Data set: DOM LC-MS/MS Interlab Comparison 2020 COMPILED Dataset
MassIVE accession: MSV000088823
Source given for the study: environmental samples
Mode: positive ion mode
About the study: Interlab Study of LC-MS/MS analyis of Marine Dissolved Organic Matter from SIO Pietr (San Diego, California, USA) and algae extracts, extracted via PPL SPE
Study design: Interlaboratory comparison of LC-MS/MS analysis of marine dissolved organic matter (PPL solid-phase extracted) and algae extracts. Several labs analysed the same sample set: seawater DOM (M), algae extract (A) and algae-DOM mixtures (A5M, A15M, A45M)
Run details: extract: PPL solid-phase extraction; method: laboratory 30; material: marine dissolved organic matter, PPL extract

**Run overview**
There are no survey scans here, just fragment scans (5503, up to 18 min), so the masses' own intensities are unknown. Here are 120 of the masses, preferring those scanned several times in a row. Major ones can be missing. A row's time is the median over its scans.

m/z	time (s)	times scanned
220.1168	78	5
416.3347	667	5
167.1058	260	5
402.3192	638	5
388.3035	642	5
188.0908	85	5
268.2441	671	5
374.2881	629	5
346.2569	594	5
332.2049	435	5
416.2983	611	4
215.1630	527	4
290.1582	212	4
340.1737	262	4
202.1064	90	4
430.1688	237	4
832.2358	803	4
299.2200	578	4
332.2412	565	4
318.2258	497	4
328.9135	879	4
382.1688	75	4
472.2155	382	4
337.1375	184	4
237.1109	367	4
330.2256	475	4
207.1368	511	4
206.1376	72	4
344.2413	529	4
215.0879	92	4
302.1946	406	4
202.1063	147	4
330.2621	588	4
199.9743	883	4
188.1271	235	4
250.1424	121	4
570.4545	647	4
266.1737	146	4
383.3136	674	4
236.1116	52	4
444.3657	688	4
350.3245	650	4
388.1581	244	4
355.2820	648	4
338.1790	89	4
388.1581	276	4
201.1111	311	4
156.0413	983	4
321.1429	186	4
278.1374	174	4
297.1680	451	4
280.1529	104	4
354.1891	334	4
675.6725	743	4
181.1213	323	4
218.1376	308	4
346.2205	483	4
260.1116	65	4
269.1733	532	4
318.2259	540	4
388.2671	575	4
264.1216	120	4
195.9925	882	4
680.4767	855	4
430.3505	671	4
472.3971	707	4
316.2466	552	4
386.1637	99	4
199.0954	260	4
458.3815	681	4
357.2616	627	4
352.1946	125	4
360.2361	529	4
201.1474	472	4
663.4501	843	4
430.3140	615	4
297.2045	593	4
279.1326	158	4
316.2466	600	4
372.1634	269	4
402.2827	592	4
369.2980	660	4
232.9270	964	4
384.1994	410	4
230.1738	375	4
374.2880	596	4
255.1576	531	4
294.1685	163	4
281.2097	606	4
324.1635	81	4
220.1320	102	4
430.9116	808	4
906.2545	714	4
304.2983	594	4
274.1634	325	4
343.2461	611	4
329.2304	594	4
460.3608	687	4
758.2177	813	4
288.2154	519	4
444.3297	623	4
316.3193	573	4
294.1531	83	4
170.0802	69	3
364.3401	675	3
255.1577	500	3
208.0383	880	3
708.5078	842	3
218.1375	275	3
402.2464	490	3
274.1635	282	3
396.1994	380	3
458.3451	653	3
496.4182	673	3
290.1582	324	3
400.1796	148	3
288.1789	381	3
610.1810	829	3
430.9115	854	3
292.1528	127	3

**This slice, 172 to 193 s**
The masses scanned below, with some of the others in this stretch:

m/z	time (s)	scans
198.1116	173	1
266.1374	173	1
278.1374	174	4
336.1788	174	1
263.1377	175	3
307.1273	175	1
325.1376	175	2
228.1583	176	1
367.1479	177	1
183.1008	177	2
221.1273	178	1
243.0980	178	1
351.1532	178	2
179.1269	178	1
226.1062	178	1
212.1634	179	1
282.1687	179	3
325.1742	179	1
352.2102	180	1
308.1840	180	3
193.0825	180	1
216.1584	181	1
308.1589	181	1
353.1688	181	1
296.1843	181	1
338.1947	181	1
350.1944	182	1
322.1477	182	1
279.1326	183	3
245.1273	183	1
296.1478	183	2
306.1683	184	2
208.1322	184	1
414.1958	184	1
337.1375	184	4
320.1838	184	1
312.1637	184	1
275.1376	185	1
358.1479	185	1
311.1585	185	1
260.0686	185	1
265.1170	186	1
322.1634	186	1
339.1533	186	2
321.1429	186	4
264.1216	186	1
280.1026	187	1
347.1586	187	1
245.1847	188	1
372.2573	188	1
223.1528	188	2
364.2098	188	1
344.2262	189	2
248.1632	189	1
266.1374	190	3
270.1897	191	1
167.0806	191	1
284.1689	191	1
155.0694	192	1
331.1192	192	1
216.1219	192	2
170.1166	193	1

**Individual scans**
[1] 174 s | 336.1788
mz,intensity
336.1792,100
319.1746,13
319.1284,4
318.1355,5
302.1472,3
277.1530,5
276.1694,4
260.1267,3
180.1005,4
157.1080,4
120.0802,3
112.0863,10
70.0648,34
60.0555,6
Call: Best ion formula, uncertain: C18H26NO5+. This scan alone may not settle the call.

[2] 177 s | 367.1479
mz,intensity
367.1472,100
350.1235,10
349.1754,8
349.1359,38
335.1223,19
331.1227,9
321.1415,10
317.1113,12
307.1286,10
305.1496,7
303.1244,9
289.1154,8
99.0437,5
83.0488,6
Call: Best ion formula, uncertain: C17H23N2O7+.

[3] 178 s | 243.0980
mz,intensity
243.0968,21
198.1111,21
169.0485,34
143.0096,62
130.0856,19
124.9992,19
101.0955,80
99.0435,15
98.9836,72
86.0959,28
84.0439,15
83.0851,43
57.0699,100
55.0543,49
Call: By mass alone: 169.0485 C8H9O4+, 130.0856 C6H12NO2+, 101.0955 C6H13O+, 99.0435 C5H7O2+, 86.0959 C5H12N+, 84.0439 C4H6NO+, 83.0851 C6H11+, 57.0699 C4H9+, 55.0543 C4H7+.

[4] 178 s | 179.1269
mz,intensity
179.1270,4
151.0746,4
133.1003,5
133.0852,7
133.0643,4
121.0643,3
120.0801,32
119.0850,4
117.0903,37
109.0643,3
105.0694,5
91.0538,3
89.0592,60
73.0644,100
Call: Candidate ion formulas, none certain: C8H19O4+, score 0.63. The first would be C8H18O4 as [M+H]+. If C8H19O4+: assigned product ions: 133.0852 C6H13O3+, 117.0903 C6H13O2+, 89.0592 C4H9O2+, 73.0644 C4H9O+. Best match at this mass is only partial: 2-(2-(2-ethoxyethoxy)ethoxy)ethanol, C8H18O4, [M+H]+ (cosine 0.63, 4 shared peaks).

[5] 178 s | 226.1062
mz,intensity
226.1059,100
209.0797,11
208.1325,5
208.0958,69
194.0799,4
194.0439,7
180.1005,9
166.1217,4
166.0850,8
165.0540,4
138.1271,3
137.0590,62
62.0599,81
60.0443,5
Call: Likely formula C11H15NO4 ([M+H]+, ion C11H16NO4+). Confidence 0.98.
Annotated peaks: 60.0443 C2H6NO+; 62.0599 C2H8NO+; 137.0590 C8H9O2+; 138.1271 C9H16N+; 165.0540 C9H9O3+; 166.0850 C9H12NO2+; 180.1005 C10H14NO2+; 194.0799 C10H12NO3+; 208.0958 C11H14NO3+; 209.0797 C11H13O4+; 226.1059 C11H16NO4+ precursor

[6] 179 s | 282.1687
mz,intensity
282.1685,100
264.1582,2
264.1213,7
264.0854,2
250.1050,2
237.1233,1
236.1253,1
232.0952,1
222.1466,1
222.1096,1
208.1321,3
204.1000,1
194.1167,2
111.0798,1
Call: Likely formula C15H23NO4 ([M+H]+, ion C15H24NO4+).

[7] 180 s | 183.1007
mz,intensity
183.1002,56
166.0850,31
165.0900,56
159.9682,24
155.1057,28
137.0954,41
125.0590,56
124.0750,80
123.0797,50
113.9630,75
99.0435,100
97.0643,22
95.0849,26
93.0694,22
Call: Likely formula C10H14O3 ([M+H]+, ion C10H15O3+). Confidence 0.82.
Annotated peaks: 93.0694 C7H9+; 95.0849 C7H11+; 97.0643 C6H9O+; 99.0435 C5H7O2+; 123.0797 C8H11O+; 125.0590 C7H9O2+; 137.0954 C9H13O+; 155.1057 C9H15O2+; 165.0900 C10H13O2+; 183.1002 C10H15O3+ precursor

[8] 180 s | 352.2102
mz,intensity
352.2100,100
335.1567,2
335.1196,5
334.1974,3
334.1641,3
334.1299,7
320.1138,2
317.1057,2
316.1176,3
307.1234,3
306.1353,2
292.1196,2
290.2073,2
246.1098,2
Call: Best ion formula, uncertain: C19H30NO5+. This ion alone may not settle the call.

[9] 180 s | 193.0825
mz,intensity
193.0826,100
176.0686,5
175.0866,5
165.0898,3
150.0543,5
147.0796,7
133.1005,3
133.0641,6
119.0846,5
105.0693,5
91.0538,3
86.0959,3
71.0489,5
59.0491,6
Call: By mass alone: 71.0489 C4H7O+, 59.0491 C3H7O+.

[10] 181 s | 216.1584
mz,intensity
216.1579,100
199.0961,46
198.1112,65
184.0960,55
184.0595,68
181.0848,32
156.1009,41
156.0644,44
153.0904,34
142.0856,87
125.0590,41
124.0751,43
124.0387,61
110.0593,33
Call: Best ion formula, uncertain: C11H22NO3+. Confidence 0.64.
Annotated peaks: 110.0593 C6H8NO+; 142.0856 C7H12NO2+; 153.0904 C9H13O2+; 156.1009 C8H14NO2+; 216.1579 C11H22NO3+ precursor

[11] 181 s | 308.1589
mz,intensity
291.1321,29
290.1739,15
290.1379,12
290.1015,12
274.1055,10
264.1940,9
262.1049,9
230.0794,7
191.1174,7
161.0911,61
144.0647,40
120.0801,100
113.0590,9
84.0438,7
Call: Likely formula C15H21N3O4 ([M+H]+, ion C15H22N3O4+). Confidence 0.97.
Annotated peaks: 84.0438 C4H6NO+; 113.0590 C6H9O2+; 120.0801 C8H10N+; 144.0647 C6H10NO3+; 161.0911 C6H13N2O3+; 191.1174 C11H15N2O+; 230.0794 C13H12NO3+; 262.1049 C14H16NO4+; 291.1321 C15H19N2O4+

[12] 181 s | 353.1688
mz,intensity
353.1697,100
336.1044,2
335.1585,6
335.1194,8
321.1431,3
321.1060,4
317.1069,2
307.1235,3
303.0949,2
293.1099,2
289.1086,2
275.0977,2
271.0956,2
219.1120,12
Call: Losses from the precursor: H2O to 335.1585, CH4O to 321.1431.

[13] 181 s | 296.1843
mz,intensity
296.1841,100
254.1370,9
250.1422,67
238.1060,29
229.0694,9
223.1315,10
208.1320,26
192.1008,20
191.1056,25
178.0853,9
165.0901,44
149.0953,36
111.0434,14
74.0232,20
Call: Ion formula C16H26NO4+; adduct and structure open. Confidence 1.00.
Annotated peaks: 74.0232 C2H4NO2+; 111.0434 C6H7O2+; 149.0953 C10H13O+; 165.0901 C10H13O2+; 178.0853 C10H12NO2+; 191.1056 C12H15O2+; 192.1008 C11H14NO2+; 208.1320 C12H18NO2+; 223.1315 C13H19O3+; 238.1060 C12H16NO4+; 250.1422 C14H20NO3+; 254.1370 C13H20NO4+; 296.1841 C16H26NO4+ precursor

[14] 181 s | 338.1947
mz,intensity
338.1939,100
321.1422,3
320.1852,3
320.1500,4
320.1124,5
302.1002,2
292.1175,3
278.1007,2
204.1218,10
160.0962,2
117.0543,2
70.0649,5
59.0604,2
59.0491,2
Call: Best ion formula, uncertain: C18H28NO5+. This ion alone may not settle the call.

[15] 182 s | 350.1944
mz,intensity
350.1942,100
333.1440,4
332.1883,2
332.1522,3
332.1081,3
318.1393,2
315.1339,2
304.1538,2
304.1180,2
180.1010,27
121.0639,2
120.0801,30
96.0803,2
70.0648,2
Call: Likely formula C19H27NO5 ([M+H]+, ion C19H28NO5+). Confidence 0.79. Class: Carboxylic acids and derivatives.
Annotated peaks: 70.0648 C4H8N+; 96.0803 C6H10N+; 120.0801 C8H10N+; 121.0639 C8H9O+; 180.1010 C10H14NO2+; 350.1942 C19H28NO5+ precursor
Possible structures for C19H27NO5 [M+H]+ (probability): O=C(O)CCCCCCCCC(=O)NC(Cc1ccccc1)C(=O)O (in silico) 0.07; COC(=O)C(Cc1ccccc1)NC(=O)CCCCCCCC(=O)O (in silico) 0.05; none of these 0.88

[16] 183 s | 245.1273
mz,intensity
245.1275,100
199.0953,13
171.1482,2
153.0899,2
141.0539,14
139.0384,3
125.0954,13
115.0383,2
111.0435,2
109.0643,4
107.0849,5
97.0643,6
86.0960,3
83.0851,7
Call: Best ion formula, uncertain: C14H17N2O2+. This ion alone may not settle the call. Confidence 0.76.
Annotated peaks: 83.0851 C6H11+; 86.0960 C5H12N+; 97.0643 C6H9O+; 107.0849 C8H11+; 109.0643 C7H9O+; 111.0435 C6H7O2+; 125.0954 C8H13O+; 153.0899 C9H13O2+; 245.1275 C14H17N2O2+ precursor

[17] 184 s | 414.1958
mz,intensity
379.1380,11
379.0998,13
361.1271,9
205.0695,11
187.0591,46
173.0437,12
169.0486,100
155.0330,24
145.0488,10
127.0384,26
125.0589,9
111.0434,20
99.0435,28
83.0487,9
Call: Likely formula C16H28O11 ([M+NH4]+, ion C16H32NO11+). Confidence 0.95. Class: Organooxygen compounds.
Annotated peaks: 83.0487 C5H7O+; 99.0435 C5H7O2+; 111.0434 C6H7O2+; 125.0589 C7H9O2+; 127.0384 C6H7O3+; 145.0488 C6H9O4+; 155.0330 C7H7O4+; 169.0486 C8H9O4+; 173.0437 C7H9O5+; 187.0591 C8H11O5+; 205.0695 C8H13O6+

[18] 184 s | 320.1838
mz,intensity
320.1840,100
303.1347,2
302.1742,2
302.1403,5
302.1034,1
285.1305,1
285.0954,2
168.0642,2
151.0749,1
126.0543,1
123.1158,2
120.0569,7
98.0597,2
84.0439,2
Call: Best ion formula, uncertain: C18H26NO4+. Confidence 0.82.
Annotated peaks: 84.0439 C4H6NO+; 98.0597 C5H8NO+; 120.0569 C8H8O+•; 123.1158 C9H15+; 126.0543 C6H8NO2+; 151.0749 C9H11O2+; 168.0642 C8H10NO3+; 302.1742 C18H24NO3+; 320.1840 C18H26NO4+ precursor

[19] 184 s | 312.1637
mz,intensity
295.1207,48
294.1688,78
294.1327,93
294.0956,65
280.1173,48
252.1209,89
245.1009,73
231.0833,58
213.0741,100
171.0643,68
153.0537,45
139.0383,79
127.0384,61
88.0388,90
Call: Best ion formula, uncertain: C12H26NO8+. The call may need more than this one scan.

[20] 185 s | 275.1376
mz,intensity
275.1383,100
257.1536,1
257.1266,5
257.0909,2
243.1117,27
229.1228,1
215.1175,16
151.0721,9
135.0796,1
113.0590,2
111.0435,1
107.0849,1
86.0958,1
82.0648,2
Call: Best ion formula, uncertain: C15H19N2O3+. Confidence 0.83.
Annotated peaks: 82.0648 C5H8N+; 86.0958 C5H12N+; 107.0849 C8H11+; 111.0435 C6H7O2+; 113.0590 C6H9O2+; 135.0796 C9H11O+; 215.1175 C13H15N2O+; 243.1117 C14H15N2O2+; 257.1266 C15H17N2O2+; 275.1383 C15H19N2O3+ precursor

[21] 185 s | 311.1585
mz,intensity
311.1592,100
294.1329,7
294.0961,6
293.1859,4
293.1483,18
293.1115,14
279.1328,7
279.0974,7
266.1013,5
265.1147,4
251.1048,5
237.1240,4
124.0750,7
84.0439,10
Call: Best ion formula, uncertain: C15H23N2O5+. Confidence 0.89.
Annotated peaks: 84.0439 C4H6NO+; 124.0750 C7H10NO+; 266.1013 C13H16NO5+; 279.1328 C14H19N2O4+; 293.1483 C15H21N2O4+; 294.1329 C15H20NO5+; 311.1592 C15H23N2O5+ precursor

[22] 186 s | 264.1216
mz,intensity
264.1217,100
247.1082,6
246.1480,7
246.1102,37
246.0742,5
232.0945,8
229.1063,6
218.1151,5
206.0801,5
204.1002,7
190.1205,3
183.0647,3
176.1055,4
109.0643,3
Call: Ion formula C14H18NO4+; adduct and structure open. Confidence 0.98.
Annotated peaks: 109.0643 C7H9O+; 176.1055 C11H14NO+; 183.0647 C9H11O4+; 204.1002 C12H14NO2+; 206.0801 C11H12NO3+; 232.0945 C13H14NO3+; 246.1102 C14H16NO3+; 264.1217 C14H18NO4+ precursor

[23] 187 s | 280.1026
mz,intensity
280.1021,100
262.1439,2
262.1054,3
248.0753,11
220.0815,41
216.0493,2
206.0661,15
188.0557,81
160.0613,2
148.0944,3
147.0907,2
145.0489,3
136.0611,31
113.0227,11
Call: Likely formula C11H13N5O4 ([M+H]+, ion C11H14N5O4+). Confidence 0.97. Class: Carboxylic acids and derivatives.
Annotated peaks: 113.0227 C5H5O3+; 136.0611 C5H6N5+; 188.0557 C8H6N5O+; 206.0661 C8H8N5O2+; 220.0815 C9H10N5O2+; 280.1021 C11H14N5O4+ precursor
Possible structures for C11H13N5O4 [M+H]+ (probability): COC(=O)CC(Nc1ncnc2nc[nH]c12)C(=O)OC (in silico) 0.17; none of these 0.83

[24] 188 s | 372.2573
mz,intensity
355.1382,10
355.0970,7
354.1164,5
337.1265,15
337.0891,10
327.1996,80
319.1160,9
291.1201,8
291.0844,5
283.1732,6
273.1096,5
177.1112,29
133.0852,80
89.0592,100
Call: Likely formula C16H34O8 ([M+NH4]+, ion C16H38NO8+). Confidence 0.95.
Annotated peaks: 89.0592 C4H9O2+; 133.0852 C6H13O3+; 177.1112 C8H17O4+; 283.1732 C12H27O7+; 327.1996 C14H31O8+
Possible structures for C16H34O8 [M+NH4]+ (probability): CCOCCOCCOCCOCCOCCOCCOCCO 0.20; none of these 0.80

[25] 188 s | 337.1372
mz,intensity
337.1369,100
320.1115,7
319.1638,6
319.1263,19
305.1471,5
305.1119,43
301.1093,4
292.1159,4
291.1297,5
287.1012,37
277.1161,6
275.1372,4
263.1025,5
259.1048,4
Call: Ion formula C16H21N2O6+; adduct and structure open. Confidence 0.95.
Annotated peaks: 275.1372 C15H19N2O3+; 277.1161 C14H17N2O4+; 287.1012 C15H15N2O4+; 292.1159 C15H18NO5+; 305.1119 C15H17N2O5+; 319.1263 C16H19N2O5+; 320.1115 C16H18NO6+; 337.1369 C16H21N2O6+ precursor

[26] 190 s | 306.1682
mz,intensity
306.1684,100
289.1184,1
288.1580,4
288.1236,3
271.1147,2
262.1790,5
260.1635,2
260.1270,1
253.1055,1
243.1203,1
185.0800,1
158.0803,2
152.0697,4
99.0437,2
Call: Ion formula C17H24NO4+; adduct and structure open. Confidence 0.99.
Annotated peaks: 99.0437 C5H7O2+; 152.0697 C8H10NO2+; 158.0803 C7H12NO3+; 185.0800 C9H13O4+; 260.1270 C15H18NO3+; 260.1635 C16H22NO2+; 262.1790 C16H24NO2+; 288.1580 C17H22NO3+; 306.1684 C17H24NO4+ precursor
Possible structures (probability): CCC1C2C(CCCN3C(=O)CCC23)OC12OC(=O)C(C)C2O as [M+H-H2O]+ 0.06; stemoninoamide, CCC1C2C(CCCN3C(=O)CCC23)OC12C=C(C)C(=O)O2 as [M+H]+ 0.06; CCC1C2OC(=O)C(C)C2C2=CC(=O)N3CCCCC1C23O as [M+H]+ 0.04; none of these 0.84

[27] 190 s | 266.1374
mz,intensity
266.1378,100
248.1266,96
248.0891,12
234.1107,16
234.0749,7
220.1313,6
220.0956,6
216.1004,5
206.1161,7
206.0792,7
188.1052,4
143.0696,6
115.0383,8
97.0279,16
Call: Ion formula C14H20NO4+; adduct and structure open. Confidence 1.00.
Annotated peaks: 97.0279 C5H5O2+; 115.0383 C5H7O3+; 143.0696 C7H11O3+; 188.1052 C12H14NO+; 206.0792 C11H12NO3+; 206.1161 C12H16NO2+; 216.1004 C13H14NO2+; 220.0956 C12H14NO3+; 220.1313 C13H18NO2+; 234.1107 C13H16NO3+; 248.1266 C14H18NO3+; 266.1378 C14H20NO4+ precursor

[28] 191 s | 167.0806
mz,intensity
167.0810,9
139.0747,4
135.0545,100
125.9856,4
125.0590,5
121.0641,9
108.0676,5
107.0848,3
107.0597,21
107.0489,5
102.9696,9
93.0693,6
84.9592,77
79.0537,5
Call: Likely formula C8H10N2O2 ([M+H]+, ion C8H11N2O2+). Confidence 0.97.
Annotated peaks: 79.0537 C6H7+; 93.0693 C7H9+; 107.0489 C7H7O+; 107.0597 C6H7N2+; 125.0590 C7H9O2+; 135.0545 C7H7N2O+; 167.0810 C8H11N2O2+ precursor

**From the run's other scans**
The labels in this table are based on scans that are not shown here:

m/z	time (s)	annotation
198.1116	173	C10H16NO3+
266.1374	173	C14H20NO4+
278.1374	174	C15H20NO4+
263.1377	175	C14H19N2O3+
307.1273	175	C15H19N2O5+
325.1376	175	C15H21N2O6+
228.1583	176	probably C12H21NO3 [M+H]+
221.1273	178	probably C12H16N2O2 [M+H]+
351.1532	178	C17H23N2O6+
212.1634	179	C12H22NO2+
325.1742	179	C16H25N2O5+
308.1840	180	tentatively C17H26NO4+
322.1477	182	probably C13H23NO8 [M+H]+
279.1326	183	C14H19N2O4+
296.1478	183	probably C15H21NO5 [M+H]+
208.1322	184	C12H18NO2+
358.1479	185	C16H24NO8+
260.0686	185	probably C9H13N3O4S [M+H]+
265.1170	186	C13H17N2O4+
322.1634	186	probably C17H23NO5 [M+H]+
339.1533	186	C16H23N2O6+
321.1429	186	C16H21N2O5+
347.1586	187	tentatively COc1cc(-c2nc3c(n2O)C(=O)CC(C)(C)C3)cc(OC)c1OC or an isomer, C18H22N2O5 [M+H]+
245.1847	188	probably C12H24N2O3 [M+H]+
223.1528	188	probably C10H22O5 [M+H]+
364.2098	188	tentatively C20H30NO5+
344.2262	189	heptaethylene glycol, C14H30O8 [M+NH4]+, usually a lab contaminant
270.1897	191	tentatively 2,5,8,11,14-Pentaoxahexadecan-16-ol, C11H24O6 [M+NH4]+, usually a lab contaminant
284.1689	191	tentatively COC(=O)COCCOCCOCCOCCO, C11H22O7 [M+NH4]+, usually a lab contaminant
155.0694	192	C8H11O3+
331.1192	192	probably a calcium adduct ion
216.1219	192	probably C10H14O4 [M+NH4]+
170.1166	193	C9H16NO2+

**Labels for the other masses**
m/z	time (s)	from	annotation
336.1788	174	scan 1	tentatively C18H26NO5+
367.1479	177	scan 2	tentatively C17H23N2O7+
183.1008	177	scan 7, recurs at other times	probably C10H14O3 [M+H]+ (perhaps background, or a peak's tail)
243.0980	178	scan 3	not assigned
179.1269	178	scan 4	not assigned
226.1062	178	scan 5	probably C11H15NO4 [M+H]+
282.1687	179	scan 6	probably C15H23NO4 [M+H]+
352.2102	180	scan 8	tentatively C19H30NO5+
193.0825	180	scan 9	not assigned
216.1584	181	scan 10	tentatively C11H22NO3+
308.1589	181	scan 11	probably C15H21N3O4 [M+H]+
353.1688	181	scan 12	not assigned
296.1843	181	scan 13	C16H26NO4+
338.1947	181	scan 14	tentatively C18H28NO5+
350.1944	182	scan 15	probably C19H27NO5 [M+H]+
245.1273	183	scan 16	tentatively C14H17N2O2+
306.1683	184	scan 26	C17H24NO4+
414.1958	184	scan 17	probably C16H28O11 [M+NH4]+
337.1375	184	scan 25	C16H21N2O6+
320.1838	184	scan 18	tentatively C18H26NO4+
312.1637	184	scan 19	tentatively C12H26NO8+
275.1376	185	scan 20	tentatively C15H19N2O3+
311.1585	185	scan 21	tentatively C15H23N2O5+
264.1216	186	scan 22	C14H18NO4+
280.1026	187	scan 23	probably C11H13N5O4 [M+H]+
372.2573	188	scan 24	probably C16H34O8 [M+NH4]+
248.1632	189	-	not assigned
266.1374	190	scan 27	C14H20NO4+
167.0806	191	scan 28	probably C8H10N2O2 [M+H]+